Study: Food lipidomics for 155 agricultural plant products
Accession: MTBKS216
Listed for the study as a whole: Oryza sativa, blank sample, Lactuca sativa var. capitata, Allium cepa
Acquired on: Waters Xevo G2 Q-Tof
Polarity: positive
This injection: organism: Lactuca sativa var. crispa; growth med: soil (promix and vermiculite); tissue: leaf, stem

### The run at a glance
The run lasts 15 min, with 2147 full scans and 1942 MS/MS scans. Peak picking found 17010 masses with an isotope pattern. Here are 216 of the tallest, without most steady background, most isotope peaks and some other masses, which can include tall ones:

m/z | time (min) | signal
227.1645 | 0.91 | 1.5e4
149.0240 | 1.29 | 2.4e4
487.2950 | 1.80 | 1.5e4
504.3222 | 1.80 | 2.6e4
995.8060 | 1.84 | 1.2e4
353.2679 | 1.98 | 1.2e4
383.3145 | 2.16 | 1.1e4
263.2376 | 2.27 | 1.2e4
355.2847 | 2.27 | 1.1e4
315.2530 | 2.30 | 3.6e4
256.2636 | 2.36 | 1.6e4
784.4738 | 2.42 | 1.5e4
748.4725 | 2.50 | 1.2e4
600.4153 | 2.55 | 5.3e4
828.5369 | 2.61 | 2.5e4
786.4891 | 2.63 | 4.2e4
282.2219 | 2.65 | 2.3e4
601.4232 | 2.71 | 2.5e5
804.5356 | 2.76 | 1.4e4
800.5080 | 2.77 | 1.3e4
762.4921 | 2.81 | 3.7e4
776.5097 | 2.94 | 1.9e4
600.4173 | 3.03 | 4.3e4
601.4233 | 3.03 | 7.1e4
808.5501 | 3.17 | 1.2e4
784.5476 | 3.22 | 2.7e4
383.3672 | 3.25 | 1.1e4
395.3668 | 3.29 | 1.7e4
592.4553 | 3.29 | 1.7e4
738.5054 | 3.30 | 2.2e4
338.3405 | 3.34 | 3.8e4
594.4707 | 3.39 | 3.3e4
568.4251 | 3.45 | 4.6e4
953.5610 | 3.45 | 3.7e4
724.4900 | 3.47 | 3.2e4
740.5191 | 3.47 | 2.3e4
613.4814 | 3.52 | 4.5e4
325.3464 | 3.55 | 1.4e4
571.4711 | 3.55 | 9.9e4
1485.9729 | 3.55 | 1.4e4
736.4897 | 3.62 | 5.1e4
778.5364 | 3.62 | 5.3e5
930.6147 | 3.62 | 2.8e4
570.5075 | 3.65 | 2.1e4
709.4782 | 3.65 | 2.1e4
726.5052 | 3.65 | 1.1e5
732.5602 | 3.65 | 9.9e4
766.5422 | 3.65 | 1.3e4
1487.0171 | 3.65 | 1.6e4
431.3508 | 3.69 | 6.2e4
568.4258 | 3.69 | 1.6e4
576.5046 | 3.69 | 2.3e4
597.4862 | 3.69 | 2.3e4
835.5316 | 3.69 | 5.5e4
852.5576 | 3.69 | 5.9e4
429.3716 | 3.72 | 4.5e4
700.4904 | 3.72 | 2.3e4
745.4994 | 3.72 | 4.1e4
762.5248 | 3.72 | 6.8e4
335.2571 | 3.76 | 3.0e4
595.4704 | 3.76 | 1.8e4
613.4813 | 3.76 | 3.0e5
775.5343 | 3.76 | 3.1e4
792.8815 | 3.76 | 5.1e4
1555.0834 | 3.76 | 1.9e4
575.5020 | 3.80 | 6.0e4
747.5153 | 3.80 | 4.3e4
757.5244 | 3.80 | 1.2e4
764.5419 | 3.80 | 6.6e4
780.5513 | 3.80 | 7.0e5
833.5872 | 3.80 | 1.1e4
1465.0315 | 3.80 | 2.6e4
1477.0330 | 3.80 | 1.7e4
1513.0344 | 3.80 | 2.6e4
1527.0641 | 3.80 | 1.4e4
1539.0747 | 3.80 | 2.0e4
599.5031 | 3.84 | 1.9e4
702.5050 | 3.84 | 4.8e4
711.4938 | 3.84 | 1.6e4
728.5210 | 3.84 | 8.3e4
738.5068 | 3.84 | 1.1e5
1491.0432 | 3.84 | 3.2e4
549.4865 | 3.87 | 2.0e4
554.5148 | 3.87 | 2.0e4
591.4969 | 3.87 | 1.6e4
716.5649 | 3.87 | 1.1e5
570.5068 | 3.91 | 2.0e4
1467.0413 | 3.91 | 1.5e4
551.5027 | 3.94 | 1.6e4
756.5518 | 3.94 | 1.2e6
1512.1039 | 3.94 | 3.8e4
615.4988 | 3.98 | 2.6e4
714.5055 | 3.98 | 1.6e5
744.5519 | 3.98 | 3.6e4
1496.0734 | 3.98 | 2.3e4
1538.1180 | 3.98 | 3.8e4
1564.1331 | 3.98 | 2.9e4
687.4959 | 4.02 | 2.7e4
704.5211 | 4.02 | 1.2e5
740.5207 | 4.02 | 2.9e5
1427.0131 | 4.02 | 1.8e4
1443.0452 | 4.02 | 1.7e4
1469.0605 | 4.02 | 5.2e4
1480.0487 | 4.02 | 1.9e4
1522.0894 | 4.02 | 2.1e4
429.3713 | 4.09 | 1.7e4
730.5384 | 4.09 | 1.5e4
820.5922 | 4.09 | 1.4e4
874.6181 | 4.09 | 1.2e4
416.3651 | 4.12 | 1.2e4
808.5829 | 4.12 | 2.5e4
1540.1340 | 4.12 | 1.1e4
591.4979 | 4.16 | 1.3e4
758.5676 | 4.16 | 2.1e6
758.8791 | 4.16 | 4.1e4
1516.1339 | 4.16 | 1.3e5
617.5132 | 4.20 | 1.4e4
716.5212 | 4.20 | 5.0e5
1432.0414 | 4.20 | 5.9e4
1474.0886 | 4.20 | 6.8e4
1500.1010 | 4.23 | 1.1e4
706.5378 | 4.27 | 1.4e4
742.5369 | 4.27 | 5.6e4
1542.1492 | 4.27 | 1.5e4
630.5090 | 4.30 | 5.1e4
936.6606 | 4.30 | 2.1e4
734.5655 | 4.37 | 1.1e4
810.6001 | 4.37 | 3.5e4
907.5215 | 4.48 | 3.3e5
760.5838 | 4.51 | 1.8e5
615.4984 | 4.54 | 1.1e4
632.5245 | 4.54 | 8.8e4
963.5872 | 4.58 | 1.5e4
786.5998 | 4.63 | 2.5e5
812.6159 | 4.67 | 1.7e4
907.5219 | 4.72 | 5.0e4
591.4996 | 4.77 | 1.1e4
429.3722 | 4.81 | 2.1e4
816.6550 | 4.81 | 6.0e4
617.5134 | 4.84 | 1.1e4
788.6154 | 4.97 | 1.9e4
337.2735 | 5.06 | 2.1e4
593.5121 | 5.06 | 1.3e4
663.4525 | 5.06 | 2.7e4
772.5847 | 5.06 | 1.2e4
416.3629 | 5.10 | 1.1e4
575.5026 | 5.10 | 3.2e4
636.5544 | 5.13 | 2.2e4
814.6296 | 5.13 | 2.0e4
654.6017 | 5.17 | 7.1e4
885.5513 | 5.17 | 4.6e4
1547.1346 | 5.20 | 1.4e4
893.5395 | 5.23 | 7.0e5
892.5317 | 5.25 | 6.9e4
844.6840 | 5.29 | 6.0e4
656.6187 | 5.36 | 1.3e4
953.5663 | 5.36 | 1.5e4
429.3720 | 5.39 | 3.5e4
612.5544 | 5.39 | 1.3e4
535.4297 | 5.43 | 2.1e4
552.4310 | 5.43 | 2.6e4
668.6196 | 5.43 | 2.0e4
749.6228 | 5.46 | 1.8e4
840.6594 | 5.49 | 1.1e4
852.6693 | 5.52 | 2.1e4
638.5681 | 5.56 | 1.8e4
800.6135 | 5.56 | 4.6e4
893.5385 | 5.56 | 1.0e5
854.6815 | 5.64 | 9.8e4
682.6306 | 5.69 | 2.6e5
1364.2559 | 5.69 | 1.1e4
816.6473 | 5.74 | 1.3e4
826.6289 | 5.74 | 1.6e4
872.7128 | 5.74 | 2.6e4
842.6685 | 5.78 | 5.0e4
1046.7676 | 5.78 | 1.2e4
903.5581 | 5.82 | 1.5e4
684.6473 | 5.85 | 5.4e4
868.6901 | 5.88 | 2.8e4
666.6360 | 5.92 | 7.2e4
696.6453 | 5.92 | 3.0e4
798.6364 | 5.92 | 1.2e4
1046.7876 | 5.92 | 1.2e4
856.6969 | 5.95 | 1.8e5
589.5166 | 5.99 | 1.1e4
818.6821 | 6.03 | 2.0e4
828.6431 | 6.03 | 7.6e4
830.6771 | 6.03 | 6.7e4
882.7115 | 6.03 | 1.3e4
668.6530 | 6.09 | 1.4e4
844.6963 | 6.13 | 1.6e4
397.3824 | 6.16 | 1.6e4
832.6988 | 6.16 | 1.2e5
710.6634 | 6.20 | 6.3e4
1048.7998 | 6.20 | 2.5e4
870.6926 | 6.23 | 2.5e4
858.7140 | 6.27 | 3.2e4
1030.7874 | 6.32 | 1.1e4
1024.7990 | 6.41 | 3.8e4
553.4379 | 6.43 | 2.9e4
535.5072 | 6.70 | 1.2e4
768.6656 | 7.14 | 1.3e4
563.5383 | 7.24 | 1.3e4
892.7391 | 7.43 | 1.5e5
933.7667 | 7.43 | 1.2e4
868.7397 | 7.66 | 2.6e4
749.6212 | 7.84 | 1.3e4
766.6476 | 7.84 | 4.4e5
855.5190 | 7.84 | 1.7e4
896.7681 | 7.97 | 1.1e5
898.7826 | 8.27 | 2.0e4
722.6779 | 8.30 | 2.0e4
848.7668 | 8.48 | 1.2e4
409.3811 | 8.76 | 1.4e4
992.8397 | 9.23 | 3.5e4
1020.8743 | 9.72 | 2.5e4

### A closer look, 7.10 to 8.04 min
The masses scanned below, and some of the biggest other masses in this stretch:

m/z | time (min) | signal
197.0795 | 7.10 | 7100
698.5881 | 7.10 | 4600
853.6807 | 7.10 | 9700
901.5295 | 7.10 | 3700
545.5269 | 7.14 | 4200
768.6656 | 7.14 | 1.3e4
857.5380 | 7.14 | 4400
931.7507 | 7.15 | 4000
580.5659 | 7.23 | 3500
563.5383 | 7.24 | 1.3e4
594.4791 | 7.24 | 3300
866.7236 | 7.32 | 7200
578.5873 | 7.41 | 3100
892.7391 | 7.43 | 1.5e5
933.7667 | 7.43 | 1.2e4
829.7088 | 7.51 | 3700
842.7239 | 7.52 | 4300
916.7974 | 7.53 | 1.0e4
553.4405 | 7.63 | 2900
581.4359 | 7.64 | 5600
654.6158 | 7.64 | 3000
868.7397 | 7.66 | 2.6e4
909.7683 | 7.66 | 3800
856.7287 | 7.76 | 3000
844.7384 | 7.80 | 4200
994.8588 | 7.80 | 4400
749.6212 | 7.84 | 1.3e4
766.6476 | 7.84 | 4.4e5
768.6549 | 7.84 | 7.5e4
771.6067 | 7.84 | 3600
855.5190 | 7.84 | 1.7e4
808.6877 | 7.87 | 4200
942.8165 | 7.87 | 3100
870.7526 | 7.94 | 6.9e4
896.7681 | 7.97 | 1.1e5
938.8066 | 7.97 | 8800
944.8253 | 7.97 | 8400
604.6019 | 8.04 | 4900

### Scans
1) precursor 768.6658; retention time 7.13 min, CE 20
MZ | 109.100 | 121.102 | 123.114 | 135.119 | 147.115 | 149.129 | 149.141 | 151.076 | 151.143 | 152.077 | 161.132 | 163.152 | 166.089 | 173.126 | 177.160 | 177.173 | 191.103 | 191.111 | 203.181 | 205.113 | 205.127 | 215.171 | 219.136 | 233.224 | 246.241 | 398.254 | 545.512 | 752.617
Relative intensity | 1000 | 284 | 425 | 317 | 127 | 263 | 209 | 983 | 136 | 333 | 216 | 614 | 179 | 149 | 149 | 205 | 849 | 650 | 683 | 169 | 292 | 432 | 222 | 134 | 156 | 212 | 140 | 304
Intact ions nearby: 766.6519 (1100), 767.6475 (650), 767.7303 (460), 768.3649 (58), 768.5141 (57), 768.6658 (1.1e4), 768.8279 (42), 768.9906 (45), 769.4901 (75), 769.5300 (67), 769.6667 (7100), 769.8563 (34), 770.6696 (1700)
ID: Ion formula C53H86NO2+; adduct and structure open. A better scan would help confirm this. Much of the strong signal is not assigned to this ion.

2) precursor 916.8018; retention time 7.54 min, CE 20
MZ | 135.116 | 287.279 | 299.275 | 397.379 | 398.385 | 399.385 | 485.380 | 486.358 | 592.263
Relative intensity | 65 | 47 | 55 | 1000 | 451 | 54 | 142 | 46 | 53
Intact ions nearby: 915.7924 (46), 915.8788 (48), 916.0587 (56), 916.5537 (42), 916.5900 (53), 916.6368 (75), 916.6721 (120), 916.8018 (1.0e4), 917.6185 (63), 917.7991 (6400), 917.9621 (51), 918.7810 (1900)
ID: [M+NH4]+ of C57H102O7; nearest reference O(C1CCC2(C)C(=CCC3C2CCC2(C)C(C(C)CCC(CC)C(C)C)CCC32)C1)C1OC(COC(=O)CCCCCCCCCCCCCCCCCCCCC)C(O)C(O)C1O, or a close isomer. Chain, branch and double-bond positions are not determined.
Peak assignments: 135.116: C10H15+; 299.275: C22H35+; 397.379: C29H49+

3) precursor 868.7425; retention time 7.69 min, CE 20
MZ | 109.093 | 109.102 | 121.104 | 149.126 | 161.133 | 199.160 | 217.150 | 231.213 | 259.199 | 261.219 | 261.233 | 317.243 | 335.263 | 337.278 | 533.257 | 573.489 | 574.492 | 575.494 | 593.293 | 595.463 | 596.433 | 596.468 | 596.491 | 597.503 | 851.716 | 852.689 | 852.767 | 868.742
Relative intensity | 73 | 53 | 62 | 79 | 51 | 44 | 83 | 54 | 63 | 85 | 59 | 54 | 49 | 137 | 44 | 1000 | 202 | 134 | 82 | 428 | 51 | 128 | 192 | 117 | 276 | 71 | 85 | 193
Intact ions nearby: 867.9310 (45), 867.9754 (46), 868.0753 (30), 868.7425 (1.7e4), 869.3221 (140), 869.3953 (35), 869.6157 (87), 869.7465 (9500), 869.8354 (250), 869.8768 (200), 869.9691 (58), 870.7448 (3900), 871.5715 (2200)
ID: Ion formula C55H98NO6+; adduct and structure open. Class: Glycerolipids.
Peak assignments: 109.102: C8H13+; 161.133: C12H17+; 231.213: C17H27+; 261.219: C18H29O+; 573.489: C37H65O4+; 596.491: C35H66NO6+; 597.503: C36H69O6+; 851.716: C55H95O6+ loss of NH3; 868.742: C55H98NO6+ precursor

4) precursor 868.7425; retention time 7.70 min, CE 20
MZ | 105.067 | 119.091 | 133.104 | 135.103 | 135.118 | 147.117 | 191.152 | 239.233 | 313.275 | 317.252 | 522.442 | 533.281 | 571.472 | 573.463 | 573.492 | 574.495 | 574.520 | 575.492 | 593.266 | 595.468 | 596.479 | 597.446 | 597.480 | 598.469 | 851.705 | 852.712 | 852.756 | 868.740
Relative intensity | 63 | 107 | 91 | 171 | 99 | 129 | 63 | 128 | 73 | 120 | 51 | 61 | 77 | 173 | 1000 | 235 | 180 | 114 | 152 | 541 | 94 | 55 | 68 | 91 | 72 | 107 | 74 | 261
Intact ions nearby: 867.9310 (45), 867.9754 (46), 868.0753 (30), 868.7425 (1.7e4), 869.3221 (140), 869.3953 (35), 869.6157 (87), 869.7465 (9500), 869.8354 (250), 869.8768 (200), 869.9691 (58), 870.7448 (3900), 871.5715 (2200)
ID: Level 3: TG 52:6 | C55H94O6 | [M+NH4]+.
Peak assignments: 135.103: C6H15O3+; 135.118: C10H15+; 147.117: C11H15+; 313.275: C19H37O3+; 571.472: C37H63O4+; 573.492: C37H65O4+; 574.520: C37H68NO3+; 595.468: C39H63O4+; 597.446: C38H61O5+; 851.705: C55H95O6+ loss of NH3; 852.712: C54H94NO6+ loss of CH4; 868.740: C55H98NO6+ precursor

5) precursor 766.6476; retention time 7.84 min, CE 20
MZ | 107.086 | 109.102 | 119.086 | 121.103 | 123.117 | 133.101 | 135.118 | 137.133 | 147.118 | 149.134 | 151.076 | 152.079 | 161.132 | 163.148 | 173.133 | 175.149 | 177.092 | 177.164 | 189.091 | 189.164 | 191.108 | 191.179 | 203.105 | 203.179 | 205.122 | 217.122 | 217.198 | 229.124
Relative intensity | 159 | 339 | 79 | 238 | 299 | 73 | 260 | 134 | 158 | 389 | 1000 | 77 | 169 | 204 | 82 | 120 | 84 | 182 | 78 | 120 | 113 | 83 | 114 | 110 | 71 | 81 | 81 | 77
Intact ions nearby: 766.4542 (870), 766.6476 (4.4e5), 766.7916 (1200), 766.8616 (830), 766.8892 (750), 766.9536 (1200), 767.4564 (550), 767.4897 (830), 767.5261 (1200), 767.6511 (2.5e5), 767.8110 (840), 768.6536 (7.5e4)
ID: Likely formula C53H80O2 ([M+NH4]+, ion C53H84NO2+).
Ranked candidates for C53H80O2 [M+NH4]+: Plastoquinone, CC(C)=CCCC(C)=CCCC(C)=CCCC(C)=CCCC(C)=CCCC(C)=CCCC(C)=CCCC(C)=CCCC(C)=CCC1=CC(=O)C(C)=C(C)C1=O 46%; CC(C)=CCCC(C)=CCCC(C)=CCCC(C)=CCCC(C)=CCCC=C(C)CCC(C)=CCCC(C)=CCCC(C)=CCC1=CC(=O)C(C)=C(C)C1=O 4%; none of these 50%
Peak assignments: 107.086: C8H11+; 109.102: C8H13+; 119.086: C9H11+; 121.103: C9H13+; 123.117: C9H15+; 133.101: C10H13+; 135.118: C10H15+; 137.133: C10H17+; 147.118: C11H15+; 149.134: C11H17+; 151.076: C9H11O2+; 161.132: C12H17+; 163.148: C12H19+; 173.133: C13H17+; 175.149: C13H19+; 177.092: C11H13O2+; 177.164: C13H21+; 189.091: C12H13O2+; 189.164: C14H21+; 191.108: C12H15O2+; 191.179: C14H23+; 203.105: C13H15O2+; 203.179: C15H23+; 205.122: C13H17O2+; 217.122: C14H17O2+; 229.124: C15H17O2+

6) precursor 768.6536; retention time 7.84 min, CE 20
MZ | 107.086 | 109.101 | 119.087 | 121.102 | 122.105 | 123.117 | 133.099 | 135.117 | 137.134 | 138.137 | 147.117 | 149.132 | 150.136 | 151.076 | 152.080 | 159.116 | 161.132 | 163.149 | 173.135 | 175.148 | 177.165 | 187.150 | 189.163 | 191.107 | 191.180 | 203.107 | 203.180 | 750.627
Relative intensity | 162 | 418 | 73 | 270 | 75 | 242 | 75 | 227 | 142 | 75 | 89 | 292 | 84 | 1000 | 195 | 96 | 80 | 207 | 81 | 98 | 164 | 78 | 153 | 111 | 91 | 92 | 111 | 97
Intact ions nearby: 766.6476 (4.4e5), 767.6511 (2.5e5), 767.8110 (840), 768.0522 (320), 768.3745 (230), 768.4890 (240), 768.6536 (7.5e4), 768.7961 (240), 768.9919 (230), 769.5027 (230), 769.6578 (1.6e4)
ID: Best ion formula, uncertain: C53H84NO2+. What was isolated is the M+2 isotope of that ion.

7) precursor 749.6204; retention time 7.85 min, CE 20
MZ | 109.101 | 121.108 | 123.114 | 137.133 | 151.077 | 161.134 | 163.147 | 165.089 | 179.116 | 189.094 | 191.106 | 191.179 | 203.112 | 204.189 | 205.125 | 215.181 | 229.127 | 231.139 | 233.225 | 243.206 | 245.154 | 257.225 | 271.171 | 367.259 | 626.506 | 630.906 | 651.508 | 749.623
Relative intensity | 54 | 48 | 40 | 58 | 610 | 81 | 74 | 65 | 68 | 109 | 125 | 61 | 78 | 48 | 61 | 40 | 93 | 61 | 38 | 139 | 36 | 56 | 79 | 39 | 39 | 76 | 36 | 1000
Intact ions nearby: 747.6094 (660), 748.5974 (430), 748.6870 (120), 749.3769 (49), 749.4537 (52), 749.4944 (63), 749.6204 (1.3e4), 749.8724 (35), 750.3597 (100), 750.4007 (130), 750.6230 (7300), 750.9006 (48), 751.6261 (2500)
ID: Comes out with scan 5, and the two masses fit one molecule, C53H80O2, as [M+NH4]+ there and [M+H]+ here. The ion is then C53H81O2+.

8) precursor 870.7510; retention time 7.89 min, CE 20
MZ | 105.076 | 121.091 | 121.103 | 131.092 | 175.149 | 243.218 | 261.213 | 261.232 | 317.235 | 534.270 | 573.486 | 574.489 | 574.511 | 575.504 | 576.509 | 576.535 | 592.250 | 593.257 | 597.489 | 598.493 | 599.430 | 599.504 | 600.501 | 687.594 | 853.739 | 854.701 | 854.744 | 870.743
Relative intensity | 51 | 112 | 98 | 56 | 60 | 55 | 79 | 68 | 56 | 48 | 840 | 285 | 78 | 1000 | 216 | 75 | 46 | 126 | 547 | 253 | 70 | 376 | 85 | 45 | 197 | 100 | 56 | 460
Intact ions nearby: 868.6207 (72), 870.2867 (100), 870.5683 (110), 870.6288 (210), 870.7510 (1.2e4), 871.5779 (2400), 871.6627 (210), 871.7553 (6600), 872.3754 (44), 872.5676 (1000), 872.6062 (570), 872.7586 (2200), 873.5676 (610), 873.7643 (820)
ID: Ion formula C55H100NO6+; adduct and structure open. Class: Glycerolipids.
Peak assignments: 121.103: C9H13+; 175.149: C13H19+; 573.486: C37H65O4+; 574.511: C33H68NO6+; 575.504: C37H67O4+; 576.535: C37H70NO3+; 597.489: C39H65O4+; 599.504: C39H67O4+; 600.501: C38H66NO4+; 687.594: C44H79O5+

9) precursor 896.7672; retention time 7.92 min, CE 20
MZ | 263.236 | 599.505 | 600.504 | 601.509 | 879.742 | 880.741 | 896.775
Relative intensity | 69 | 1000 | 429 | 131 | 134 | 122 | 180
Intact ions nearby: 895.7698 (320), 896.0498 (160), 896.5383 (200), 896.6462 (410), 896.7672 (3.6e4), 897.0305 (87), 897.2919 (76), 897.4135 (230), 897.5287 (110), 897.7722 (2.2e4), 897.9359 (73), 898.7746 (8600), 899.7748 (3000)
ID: Ion formula C57H102NO6+; adduct and structure open. Class: Glycerolipids.
Peak assignments: 263.236: C18H31O+; 599.505: C39H67O4+; 600.504: C38H66NO4+; 879.742: C57H99O6+ loss of NH3; 880.741: C56H98NO6+ loss of CH4; 896.775: C57H102NO6+ precursor

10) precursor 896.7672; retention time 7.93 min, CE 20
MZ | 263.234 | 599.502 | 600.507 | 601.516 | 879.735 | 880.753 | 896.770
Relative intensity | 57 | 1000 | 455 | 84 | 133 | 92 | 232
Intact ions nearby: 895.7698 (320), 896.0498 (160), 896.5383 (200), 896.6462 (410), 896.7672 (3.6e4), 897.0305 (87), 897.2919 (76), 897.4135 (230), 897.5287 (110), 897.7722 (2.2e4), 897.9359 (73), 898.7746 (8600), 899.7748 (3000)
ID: Level 3: TG 54:6 | C57H98O6 | [M+NH4]+.
Peak assignments: 263.234: C18H31O+; 599.502: C39H67O4+; 601.516: C39H69O4+; 879.735: C57H99O6+ loss of NH3; 896.770: C57H102NO6+ precursor

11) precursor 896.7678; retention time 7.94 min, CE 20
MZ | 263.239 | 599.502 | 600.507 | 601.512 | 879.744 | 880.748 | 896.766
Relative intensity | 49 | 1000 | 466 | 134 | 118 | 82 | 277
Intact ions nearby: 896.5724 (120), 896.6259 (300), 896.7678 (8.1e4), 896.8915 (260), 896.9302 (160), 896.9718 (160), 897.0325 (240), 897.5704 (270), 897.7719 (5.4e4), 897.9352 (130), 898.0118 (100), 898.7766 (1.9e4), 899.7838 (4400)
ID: [M+NH4]+ of TG 54:6, C57H98O6 (rule-based lipid annotation). Only the total of carbons and double bonds is known.
Peak assignments: 263.239: C18H31O+; 599.502: C39H67O4+; 879.744: C57H99O6+ loss of NH3; 896.766: C57H102NO6+ precursor

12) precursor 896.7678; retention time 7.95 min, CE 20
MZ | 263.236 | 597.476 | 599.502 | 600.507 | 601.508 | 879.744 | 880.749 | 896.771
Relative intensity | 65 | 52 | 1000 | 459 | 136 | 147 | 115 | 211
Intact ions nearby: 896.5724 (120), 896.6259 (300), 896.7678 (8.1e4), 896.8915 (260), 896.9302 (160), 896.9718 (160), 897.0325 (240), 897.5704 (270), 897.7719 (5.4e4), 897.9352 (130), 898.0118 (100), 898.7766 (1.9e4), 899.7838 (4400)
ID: triacylglycerol; TG 54:6; C57H98O6; [M+NH4]+.
Peak assignments: 263.236: C18H31O+; 599.502: C39H67O4+; 879.744: C57H99O6+ loss of NH3; 896.771: C57H102NO6+ precursor

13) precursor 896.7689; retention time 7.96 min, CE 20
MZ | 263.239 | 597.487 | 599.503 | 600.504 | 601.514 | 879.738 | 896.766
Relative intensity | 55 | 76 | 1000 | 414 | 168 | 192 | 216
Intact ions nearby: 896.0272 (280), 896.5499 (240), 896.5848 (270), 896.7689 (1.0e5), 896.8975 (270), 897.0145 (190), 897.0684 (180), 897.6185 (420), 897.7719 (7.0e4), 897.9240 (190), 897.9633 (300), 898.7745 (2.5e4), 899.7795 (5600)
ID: Ion formula C57H102NO6+; adduct and structure open. Class: Glycerolipids.
Peak assignments: 263.239: C18H31O+; 597.487: C39H65O4+; 599.503: C39H67O4+; 601.514: C39H69O4+; 879.738: C57H99O6+ loss of NH3; 896.766: C57H102NO6+ precursor

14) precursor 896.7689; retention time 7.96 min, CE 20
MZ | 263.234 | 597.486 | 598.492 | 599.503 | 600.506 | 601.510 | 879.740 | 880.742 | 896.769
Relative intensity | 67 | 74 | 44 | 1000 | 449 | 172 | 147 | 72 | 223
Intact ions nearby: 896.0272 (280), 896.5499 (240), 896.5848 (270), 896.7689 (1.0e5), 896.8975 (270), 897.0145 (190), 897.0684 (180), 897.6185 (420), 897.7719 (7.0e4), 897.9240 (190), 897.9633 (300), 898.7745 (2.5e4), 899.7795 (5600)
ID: [M+NH4]+ of TG 54:6, C57H98O6 (rule-based lipid annotation).
Peak assignments: 263.234: C18H31O+; 597.486: C39H65O4+; 599.503: C39H67O4+; 879.740: C57H99O6+ loss of NH3; 896.769: C57H102NO6+ precursor

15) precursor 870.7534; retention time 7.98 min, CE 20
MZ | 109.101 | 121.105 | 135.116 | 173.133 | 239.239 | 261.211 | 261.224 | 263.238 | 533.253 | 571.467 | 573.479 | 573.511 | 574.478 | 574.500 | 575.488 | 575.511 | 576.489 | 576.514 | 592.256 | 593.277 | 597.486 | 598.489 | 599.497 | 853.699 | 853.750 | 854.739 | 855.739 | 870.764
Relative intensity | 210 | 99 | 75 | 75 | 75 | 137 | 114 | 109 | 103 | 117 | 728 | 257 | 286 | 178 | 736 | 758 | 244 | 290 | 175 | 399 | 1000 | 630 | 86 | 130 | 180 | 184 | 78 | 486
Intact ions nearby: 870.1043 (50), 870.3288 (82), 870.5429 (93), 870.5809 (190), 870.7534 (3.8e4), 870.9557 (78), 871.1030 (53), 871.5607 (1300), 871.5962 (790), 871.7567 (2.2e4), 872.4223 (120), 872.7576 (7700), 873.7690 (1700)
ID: Ion formula C55H100NO6+; adduct and structure open.
Peak assignments: 109.101: C8H13+; 135.116: C10H15+; 173.133: C13H17+; 239.239: C16H31O+; 261.224: C18H29O+; 263.238: C18H31O+; 571.467: C37H63O4+; 573.511: C34H69O6+; 574.478: C36H64NO4+; 574.500: C33H68NO6+; 597.486: C39H65O4+; 598.489: C38H64NO4+; 870.764: C55H100NO6+ precursor

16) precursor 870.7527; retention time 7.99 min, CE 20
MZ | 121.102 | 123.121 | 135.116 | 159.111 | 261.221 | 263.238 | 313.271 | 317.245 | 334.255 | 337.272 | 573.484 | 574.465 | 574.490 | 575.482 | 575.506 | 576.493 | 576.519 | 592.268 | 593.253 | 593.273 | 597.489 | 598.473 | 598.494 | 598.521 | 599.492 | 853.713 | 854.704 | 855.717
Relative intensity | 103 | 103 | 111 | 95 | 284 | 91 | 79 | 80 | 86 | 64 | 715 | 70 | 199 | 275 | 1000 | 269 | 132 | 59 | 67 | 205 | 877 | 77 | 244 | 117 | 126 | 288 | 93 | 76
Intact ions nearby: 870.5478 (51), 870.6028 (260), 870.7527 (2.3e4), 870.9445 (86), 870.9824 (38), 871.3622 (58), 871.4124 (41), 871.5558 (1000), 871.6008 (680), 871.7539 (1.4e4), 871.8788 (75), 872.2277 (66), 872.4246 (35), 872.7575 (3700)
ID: Ion formula C55H100NO6+; adduct and structure open. Class: Glycerolipids.
Peak assignments: 121.102: C9H13+; 135.116: C10H15+; 261.221: C18H29O+; 263.238: C18H31O+; 313.271: C19H37O3+; 317.245: C21H33O2+; 334.255: C24H32N+; 337.272: C21H37O3+; 573.484: C37H65O4+; 575.506: C37H67O4+; 576.493: C36H66NO4+; 576.519: C33H70NO6+; 597.489: C39H65O4+; 598.521: C39H68NO3+

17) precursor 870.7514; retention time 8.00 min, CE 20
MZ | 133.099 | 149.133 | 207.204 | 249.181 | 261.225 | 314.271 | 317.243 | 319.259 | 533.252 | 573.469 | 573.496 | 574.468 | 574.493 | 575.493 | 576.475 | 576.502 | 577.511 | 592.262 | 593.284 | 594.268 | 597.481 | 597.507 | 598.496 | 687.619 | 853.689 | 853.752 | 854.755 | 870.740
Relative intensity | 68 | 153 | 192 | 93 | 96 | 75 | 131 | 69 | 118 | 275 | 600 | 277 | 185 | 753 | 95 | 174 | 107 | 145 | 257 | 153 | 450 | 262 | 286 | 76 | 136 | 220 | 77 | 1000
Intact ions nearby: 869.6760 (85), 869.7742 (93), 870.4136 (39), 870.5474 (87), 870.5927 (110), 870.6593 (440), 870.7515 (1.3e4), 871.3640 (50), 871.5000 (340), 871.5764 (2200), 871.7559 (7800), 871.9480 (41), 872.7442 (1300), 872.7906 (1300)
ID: Ion formula C55H100NO6+; adduct and structure open. Class: Glycerolipids.
Peak assignments: 133.099: C10H13+; 149.133: C11H17+; 314.271: C18H36NO3+; 576.502: C36H66NO4+; 597.481: C39H65O4+; 597.507: C36H69O6+

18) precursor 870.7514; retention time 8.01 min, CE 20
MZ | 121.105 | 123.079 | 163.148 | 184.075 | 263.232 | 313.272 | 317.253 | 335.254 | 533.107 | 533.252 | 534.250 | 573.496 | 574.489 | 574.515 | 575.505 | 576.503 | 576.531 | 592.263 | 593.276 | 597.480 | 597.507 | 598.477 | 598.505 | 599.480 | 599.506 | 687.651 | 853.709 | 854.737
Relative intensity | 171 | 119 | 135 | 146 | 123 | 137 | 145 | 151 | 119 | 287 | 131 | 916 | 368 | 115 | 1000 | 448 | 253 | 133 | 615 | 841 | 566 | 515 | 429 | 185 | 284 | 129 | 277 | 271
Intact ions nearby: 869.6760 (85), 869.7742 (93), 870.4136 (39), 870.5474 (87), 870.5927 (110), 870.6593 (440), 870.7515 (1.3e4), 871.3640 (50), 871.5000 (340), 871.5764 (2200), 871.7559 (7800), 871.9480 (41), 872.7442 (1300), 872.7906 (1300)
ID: Ion formula C55H100NO6+; adduct and structure open. Class: Glycerolipids.
Peak assignments: 123.079: C8H11O+; 163.148: C12H19+; 184.075: C12H10NO+; 313.272: C19H37O3+; 574.489: C36H64NO4+; 574.515: C37H68NO3+; 575.505: C37H67O4+; 576.503: C36H66NO4+; 576.531: C37H70NO3+; 597.507: C36H69O6+; 598.477: C38H64NO4+; 598.505: C35H68NO6+; 599.506: C39H67O4+; 687.651: C42H87O6+

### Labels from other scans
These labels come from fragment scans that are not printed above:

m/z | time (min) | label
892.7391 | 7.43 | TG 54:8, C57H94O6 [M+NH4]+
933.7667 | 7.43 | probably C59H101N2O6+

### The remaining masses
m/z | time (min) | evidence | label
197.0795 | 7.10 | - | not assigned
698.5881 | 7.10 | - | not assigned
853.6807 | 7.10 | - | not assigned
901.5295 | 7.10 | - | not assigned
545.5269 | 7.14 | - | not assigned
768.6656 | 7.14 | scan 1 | probably C53H86NO2+ (the spectrum may be mixed)
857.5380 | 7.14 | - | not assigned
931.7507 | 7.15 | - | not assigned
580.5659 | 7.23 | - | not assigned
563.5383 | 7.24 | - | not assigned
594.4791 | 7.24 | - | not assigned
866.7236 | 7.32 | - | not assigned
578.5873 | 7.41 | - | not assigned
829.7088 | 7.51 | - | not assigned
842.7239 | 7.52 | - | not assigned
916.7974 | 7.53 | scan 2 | tentatively CCCCCCCCCCCCCCCCCCCCCC(=O)OCC1OC(OC2CCC3(C)C(=CCC4C3CCC3(C)C(C(C)CCC(CC)C(C)C)CCC43)C2)C(O)C(O)C1O or an isomer, C57H102O7 [M+NH4]+
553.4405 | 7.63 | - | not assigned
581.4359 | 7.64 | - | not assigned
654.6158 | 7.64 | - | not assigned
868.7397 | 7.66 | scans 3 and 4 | TG 52:6, C55H94O6 [M+NH4]+
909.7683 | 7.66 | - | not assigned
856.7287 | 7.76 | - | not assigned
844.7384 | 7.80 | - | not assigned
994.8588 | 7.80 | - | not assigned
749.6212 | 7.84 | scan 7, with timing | probably [M+H]+ of the molecule that gives 766.6476 (C53H80O2)
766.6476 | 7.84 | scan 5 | probably C53H80O2 [M+NH4]+
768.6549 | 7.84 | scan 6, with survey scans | probably an isotope peak of 766.6476
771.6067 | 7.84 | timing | probably [M+Na]+ of the molecule that gives 766.6476 (C53H80O2)
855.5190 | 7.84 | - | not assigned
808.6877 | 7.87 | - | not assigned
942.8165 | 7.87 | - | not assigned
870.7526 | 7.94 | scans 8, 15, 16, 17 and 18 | C55H100NO6+
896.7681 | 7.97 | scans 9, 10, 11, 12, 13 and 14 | TG 54:6, C57H98O6 [M+NH4]+
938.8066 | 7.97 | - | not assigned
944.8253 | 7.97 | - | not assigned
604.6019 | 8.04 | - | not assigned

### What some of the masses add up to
- At 7.84 min, 3 masses probably come from one molecule, C53H80O2: 766.6476 [M+NH4]+, 749.6212 [M+H]+ and 771.6067 [M+Na]+.